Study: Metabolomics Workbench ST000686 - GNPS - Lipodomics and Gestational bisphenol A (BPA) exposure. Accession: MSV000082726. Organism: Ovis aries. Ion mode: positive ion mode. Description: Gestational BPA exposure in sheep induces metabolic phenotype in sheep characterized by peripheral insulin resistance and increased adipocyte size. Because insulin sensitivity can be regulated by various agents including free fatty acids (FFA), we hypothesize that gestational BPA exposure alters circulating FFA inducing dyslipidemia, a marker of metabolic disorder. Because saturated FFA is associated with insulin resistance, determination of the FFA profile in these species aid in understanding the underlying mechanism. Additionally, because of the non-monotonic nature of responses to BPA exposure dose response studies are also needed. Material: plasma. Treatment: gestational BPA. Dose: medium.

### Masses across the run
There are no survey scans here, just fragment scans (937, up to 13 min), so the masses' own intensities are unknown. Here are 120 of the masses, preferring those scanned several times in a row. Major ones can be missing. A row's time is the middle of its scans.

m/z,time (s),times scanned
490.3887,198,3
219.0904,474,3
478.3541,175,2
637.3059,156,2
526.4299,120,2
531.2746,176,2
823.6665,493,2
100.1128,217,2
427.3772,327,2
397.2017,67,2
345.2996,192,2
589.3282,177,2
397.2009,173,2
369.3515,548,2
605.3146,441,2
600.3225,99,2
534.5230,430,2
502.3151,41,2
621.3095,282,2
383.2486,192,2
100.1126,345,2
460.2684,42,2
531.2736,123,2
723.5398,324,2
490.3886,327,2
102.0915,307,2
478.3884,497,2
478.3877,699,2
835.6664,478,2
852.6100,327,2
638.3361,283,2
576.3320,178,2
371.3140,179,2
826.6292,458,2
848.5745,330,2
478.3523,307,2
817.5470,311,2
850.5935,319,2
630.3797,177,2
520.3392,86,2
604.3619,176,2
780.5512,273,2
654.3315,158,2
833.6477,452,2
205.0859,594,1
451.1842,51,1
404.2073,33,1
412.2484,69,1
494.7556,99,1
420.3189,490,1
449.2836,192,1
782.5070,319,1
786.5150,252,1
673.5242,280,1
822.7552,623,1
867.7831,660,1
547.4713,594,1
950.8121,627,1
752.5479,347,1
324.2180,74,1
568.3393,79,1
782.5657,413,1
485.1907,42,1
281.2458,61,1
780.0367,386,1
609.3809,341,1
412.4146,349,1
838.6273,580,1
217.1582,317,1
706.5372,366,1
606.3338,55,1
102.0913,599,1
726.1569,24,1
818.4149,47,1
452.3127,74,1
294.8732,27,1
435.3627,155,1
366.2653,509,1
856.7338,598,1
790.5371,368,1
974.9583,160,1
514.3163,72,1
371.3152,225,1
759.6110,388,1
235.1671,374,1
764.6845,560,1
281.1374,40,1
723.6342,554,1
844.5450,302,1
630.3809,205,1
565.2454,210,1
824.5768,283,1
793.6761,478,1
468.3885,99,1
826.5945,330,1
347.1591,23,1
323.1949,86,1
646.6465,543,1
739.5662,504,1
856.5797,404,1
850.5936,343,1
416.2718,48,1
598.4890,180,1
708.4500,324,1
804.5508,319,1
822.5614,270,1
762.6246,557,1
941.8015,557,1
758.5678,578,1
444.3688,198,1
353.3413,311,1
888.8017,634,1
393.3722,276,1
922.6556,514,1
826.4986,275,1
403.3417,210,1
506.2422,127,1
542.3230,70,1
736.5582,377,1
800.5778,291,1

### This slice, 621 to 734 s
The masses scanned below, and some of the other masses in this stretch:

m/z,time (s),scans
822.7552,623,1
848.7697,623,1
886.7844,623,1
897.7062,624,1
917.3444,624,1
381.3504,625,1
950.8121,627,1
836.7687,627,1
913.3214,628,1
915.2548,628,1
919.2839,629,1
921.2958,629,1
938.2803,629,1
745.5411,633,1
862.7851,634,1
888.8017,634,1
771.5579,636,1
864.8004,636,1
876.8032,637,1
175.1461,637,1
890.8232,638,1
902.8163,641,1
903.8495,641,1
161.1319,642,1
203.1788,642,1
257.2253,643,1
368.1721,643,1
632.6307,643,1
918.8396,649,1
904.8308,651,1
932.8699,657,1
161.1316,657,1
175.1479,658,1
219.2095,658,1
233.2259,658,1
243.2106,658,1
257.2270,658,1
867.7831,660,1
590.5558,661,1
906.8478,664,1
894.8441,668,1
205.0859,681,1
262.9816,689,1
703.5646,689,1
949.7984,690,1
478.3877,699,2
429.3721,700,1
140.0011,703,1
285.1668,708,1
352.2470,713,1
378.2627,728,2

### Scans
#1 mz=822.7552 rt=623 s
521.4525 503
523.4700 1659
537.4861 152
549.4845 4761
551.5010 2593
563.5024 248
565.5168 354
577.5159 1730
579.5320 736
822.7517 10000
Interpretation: Level 3: TG 48:1 | C51H96O6 | [M+NH4]+. Sum composition; the individual chains are not resolved.
Annotated peaks:
  521.4525 C33H61O4+
  523.4700 C33H63O4+
  549.4845 C35H65O4+
  551.5010 C35H67O4+
  563.5024 C36H67O4+
  565.5168 C36H69O4+
  577.5159 C37H69O4+
  579.5320 C37H71O4+
  822.7517 C51H100NO6+ (precursor)

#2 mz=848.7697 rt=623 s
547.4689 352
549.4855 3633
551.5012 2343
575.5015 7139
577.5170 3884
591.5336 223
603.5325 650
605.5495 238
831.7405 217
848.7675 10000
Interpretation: [M+NH4]+ of TG 50:2, C53H98O6 (rule-based lipid annotation). Sum composition; the individual chains are not resolved.
Annotated peaks:
  547.4689 C35H63O4+
  549.4855 C35H65O4+
  551.5012 C35H67O4+
  575.5015 C37H67O4+
  577.5170 C37H69O4+
  603.5325 C39H71O4+
  848.7675 C53H102NO6+ (precursor)

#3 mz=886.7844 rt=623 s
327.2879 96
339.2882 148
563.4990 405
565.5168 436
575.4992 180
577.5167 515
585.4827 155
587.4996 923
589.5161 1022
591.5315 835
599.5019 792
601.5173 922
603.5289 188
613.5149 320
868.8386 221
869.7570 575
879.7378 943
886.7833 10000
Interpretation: triacylglycerol; TG 53:4; C56H100O6; [M+NH4]+.
Annotated peaks:
  327.2879 C20H39O3+
  339.2882 C21H39O3+
  563.4990 C36H67O4+
  565.5168 C36H69O4+
  575.4992 C37H67O4+
  577.5167 C37H69O4+
  585.4827 C38H65O4+
  587.4996 C38H67O4+
  589.5161 C38H69O4+
  591.5315 C38H71O4+
  599.5019 C39H67O4+
  601.5173 C39H69O4+
  603.5289 C39H71O4+
  613.5149 C40H69O4+
  869.7570 C56H101O6+
  886.7833 C56H104NO6+ (precursor)

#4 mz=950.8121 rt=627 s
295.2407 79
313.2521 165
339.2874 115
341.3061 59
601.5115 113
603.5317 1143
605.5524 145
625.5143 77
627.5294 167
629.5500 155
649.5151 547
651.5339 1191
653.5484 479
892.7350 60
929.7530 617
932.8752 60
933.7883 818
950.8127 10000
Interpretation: [M+NH4]+ of TG 58:7, C61H104O6 (rule-based lipid annotation). Sum composition; the individual chains are not resolved.
Annotated peaks:
  295.2407 C22H31+
  313.2521 C22H33O+
  339.2874 C21H39O3+
  341.3061 C21H41O3+
  603.5317 C39H71O4+
  625.5143 C41H69O4+
  627.5294 C41H71O4+
  629.5500 C41H73O4+
  649.5151 C43H69O4+
  651.5339 C43H71O4+
  653.5484 C43H73O4+
  892.7350 C57H98NO6+
  933.7883 C61H105O6+
  950.8127 C61H108NO6+ (precursor)

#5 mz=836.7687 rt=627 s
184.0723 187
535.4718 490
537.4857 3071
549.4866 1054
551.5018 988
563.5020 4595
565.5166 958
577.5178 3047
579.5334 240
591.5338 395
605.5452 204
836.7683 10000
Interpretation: triacylglycerol; TG 49:1; C52H98O6; [M+NH4]+.
Annotated peaks:
  535.4718 C34H63O4+
  537.4857 C34H65O4+
  549.4866 C35H65O4+
  551.5018 C35H67O4+
  563.5020 C36H67O4+
  565.5166 C36H69O4+
  577.5178 C37H69O4+
  579.5334 C37H71O4+
  591.5338 C38H71O4+
  605.5452 C39H73O4+
  836.7683 C52H102NO6+ (precursor)

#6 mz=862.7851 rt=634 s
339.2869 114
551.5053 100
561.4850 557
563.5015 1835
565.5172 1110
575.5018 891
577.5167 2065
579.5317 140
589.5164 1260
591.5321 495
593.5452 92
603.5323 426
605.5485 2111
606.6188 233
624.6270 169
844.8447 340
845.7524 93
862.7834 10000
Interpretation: Level 3: TG 51:2 | C54H100O6 | [M+NH4]+.
Annotated peaks:
  339.2869 C21H39O3+
  551.5053 C35H67O4+
  561.4850 C36H65O4+
  563.5015 C36H67O4+
  565.5172 C36H69O4+
  575.5018 C37H67O4+
  577.5167 C37H69O4+
  579.5317 C37H71O4+
  589.5164 C38H69O4+
  591.5321 C38H71O4+
  593.5452 C38H73O4+
  603.5323 C39H71O4+
  605.5485 C39H73O4+
  606.6188 C40H80NO2+
  624.6270 C40H82NO3+
  845.7524 C54H101O6+
  862.7834 C54H104NO6+ (precursor)

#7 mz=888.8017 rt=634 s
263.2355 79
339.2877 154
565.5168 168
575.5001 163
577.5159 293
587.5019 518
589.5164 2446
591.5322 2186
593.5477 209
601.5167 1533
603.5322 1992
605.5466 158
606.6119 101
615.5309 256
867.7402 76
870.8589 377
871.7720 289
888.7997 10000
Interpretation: Lipid: TG 53:3 (C56H102O6, [M+NH4]+).
Annotated peaks:
  339.2877 C21H39O3+
  565.5168 C36H69O4+
  575.5001 C37H67O4+
  577.5159 C37H69O4+
  587.5019 C38H67O4+
  589.5164 C38H69O4+
  591.5322 C38H71O4+
  593.5477 C38H73O4+
  601.5167 C39H69O4+
  603.5322 C39H71O4+
  605.5466 C39H73O4+
  615.5309 C40H71O4+
  871.7720 C56H103O6+
  888.7997 C56H106NO6+ (precursor)

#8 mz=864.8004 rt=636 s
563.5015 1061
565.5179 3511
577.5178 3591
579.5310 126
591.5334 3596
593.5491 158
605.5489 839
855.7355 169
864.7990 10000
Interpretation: Lipid: TG 51:1 (C54H102O6, [M+NH4]+). Only the total of carbons and double bonds is known.
Annotated peaks:
  563.5015 C36H67O4+
  565.5179 C36H69O4+
  577.5178 C37H69O4+
  591.5334 C38H71O4+
  593.5491 C38H73O4+
  605.5489 C39H73O4+
  864.7990 C54H106NO6+ (precursor)

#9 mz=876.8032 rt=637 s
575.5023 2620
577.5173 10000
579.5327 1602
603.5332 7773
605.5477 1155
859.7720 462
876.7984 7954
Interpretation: Lipid: TG 52:2 (C55H102O6, [M+NH4]+).
Annotated peaks:
  575.5023 C37H67O4+
  577.5173 C37H69O4+
  579.5327 C37H71O4+
  603.5332 C39H71O4+
  605.5477 C39H73O4+
  859.7720 C55H103O6+
  876.7984 C55H106NO6+ (precursor)

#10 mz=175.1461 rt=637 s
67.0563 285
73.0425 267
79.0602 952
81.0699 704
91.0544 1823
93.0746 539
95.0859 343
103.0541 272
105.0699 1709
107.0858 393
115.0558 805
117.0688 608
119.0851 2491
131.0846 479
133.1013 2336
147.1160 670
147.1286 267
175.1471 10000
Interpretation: By mass alone: 147.1160 C11H15+, 119.0851 C9H11+, 103.0541 C8H7+, 95.0859 C7H11+, 81.0699 C6H9+. Formula: undetermined. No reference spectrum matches.

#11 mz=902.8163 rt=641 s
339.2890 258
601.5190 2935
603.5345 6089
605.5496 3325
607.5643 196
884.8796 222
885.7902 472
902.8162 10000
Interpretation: Level 3: TG 54:3 | C57H104O6 | [M+NH4]+.
Annotated peaks:
  339.2890 C21H39O3+
  601.5190 C39H69O4+
  603.5345 C39H71O4+
  605.5496 C39H73O4+
  885.7902 C57H105O6+
  902.8162 C57H108NO6+ (precursor)

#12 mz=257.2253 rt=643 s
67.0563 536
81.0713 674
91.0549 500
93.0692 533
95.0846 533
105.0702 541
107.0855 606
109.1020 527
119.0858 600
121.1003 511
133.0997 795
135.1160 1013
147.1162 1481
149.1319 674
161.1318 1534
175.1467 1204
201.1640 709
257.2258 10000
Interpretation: The ion is C19H29+. Confidence 1.00.
Annotated peaks:
  91.0549 C7H7+
  93.0692 C7H9+
  95.0846 C7H11+
  105.0702 C8H9+
  107.0855 C8H11+
  109.1020 C8H13+
  119.0858 C9H11+
  121.1003 C9H13+
  133.0997 C10H13+
  135.1160 C10H15+
  147.1162 C11H15+
  149.1319 C11H17+
  161.1318 C12H17+
  175.1467 C13H19+
  201.1640 C15H21+
  257.2258 C19H29+ (precursor)
Ranked candidates:
  0.17 Androstane-3,17-diol, CC12CCC3C(CCC4CC(O)CCC43C)C1CCC2O as [M+H-2H2O]+
  0.09 CC12CCCC1C1CC=C3CC(O)CCC3(C)C1CC2 as [M+H-H2O]+
  0.09 CC12CCCC=C1CCC1C2CCC2(C)C(O)CCC12 as [M+H-H2O]+
  0.65 something else

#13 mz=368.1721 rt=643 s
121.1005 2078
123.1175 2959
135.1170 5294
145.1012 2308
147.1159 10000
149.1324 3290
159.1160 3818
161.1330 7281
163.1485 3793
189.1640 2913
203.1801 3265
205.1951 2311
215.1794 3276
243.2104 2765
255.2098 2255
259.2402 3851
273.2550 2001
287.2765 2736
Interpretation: By mass alone: 163.1485 C12H19+, 161.1330 C12H17+, 159.1160 C12H15+, 149.1324 C11H17+, 147.1159 C11H15+, 145.1012 C11H13+, 135.1170 C10H15+, 123.1175 C9H15+, 121.1005 C9H13+. Formula: undetermined. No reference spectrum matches.

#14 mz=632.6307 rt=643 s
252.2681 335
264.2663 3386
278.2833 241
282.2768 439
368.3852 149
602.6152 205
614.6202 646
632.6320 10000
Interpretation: [M+H-H2O]+ of Cer 18:1;O2/24:0, C42H83NO3 (rule-based lipid annotation). Double-bond positions are not determined.
Annotated peaks:
  252.2681 C17H34N+
  264.2663 C18H34N+
  278.2833 C19H36N+
  282.2768 C18H36NO+
  368.3852 C24H50NO+
  614.6202 C42H80NO+
  632.6320 C42H82NO2+ (precursor)

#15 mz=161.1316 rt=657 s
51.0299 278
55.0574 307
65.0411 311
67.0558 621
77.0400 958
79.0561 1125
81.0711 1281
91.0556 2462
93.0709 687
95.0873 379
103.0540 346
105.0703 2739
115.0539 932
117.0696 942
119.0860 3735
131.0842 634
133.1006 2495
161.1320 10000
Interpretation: The ion is C12H17+. This scan alone may not settle the call. Confidence 0.96.
Annotated peaks:
  103.0540 C8H7+
  105.0703 C8H9+
  117.0696 C9H9+
  119.0860 C9H11+
  131.0842 C10H11+
  133.1006 C10H13+
  161.1320 C12H17+ (precursor)

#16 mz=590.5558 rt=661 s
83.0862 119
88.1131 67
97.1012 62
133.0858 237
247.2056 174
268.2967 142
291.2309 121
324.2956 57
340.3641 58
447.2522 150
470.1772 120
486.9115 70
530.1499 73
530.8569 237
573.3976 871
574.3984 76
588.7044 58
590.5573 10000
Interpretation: By mass alone: 97.1012 C7H13+, 88.1131 C5H14N+, 83.0862 C6H11+. Formula: undetermined. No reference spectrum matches.

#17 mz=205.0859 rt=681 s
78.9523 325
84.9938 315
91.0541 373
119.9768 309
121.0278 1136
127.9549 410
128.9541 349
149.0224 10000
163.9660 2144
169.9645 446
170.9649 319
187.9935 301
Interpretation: Likely Monobutyl phthalate, CCCCOC(=O)c1ccccc1C(=O)O or a close isomer (C12H14O4, [M+H-H2O]+). Confidence 0.82. Likely class: Benzene and substituted derivatives.
Annotated peaks:
  121.0278 C7H5O2+
  149.0224 C8H5O3+
Ranked candidates for C12H14O4 [M+H-H2O]+:
  0.39 Monobutyl phthalate, CCCCOC(=O)c1ccccc1C(=O)O
  0.61 something else

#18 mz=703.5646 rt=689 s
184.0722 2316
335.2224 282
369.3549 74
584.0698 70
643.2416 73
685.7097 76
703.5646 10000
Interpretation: Formula candidates: C47H75O4+ 0.11. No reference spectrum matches.

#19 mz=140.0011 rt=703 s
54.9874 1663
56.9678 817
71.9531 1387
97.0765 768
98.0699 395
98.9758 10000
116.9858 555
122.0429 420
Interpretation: Likely inorganic or metal-containing ion. Confidence 0.80.

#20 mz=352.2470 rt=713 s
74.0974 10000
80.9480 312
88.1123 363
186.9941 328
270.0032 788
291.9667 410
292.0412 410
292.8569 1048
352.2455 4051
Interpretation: By mass alone: 74.0974 C4H12N+. Formula candidates: C20H34NO4+ 0.11. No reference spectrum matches.

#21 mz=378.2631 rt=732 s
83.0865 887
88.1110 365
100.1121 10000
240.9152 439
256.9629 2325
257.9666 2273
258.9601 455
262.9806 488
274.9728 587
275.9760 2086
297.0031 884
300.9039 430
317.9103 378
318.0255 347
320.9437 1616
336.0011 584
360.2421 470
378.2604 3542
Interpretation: Likely formula C22H35NO4 ([M+H]+, ion C22H36NO4+). Confidence 0.80. Likely class: Benzene and substituted derivatives.
Annotated peaks:
  83.0865 C6H11+
  100.1121 C6H14N+
  378.2604 C22H36NO4+ (precursor)
Ranked candidates for C22H35NO4 [M+H]+:
  0.16 CCCCCCCCOC(=O)c1ccccc1C(=O)OCCN(CC)CC
  0.84 something else

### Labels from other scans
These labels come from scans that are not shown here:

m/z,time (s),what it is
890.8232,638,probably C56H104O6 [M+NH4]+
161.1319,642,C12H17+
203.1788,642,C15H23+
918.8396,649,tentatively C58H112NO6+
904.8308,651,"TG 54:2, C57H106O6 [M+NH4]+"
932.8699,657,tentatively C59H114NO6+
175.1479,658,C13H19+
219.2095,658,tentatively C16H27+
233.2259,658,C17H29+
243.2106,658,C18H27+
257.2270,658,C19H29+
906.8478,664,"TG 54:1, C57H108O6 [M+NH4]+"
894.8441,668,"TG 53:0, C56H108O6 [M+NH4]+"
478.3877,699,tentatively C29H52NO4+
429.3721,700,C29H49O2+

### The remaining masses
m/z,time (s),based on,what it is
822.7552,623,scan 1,"TG 48:1, C51H96O6 [M+NH4]+"
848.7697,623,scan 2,"TG 50:2, C53H98O6 [M+NH4]+"
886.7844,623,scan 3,"TG 53:4, C56H100O6 [M+NH4]+"
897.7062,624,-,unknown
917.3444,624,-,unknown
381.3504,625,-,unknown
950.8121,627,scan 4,"TG 58:7, C61H104O6 [M+NH4]+"
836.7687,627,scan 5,"TG 49:1, C52H98O6 [M+NH4]+"
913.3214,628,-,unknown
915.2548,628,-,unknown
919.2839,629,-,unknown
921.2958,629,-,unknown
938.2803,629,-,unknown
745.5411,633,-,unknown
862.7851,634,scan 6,"TG 51:2, C54H100O6 [M+NH4]+"
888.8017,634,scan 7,"TG 53:3, C56H102O6 [M+NH4]+"
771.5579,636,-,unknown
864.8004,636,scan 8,"TG 51:1, C54H102O6 [M+NH4]+"
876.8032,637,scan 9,"TG 52:2, C55H102O6 [M+NH4]+"
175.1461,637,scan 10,unknown
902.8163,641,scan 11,"TG 54:3, C57H104O6 [M+NH4]+"
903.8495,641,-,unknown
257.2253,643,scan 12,C19H29+
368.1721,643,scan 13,unknown
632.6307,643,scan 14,"Cer 18:1;O2/24:0, C42H83NO3 [M+H-H2O]+"
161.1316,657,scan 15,probably C12H17+
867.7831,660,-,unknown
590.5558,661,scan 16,unknown
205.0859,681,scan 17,"likely Monobutyl phthalate or an isomer, C12H14O4 [M+H-H2O]+, usually a lab contaminant"
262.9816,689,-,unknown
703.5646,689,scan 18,unknown
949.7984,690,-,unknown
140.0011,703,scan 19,probably an inorganic or metal-containing ion
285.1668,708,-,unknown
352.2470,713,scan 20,unknown
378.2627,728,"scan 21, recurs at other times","probably C22H35NO4 [M+H]+ (perhaps background, or a peak's tail)"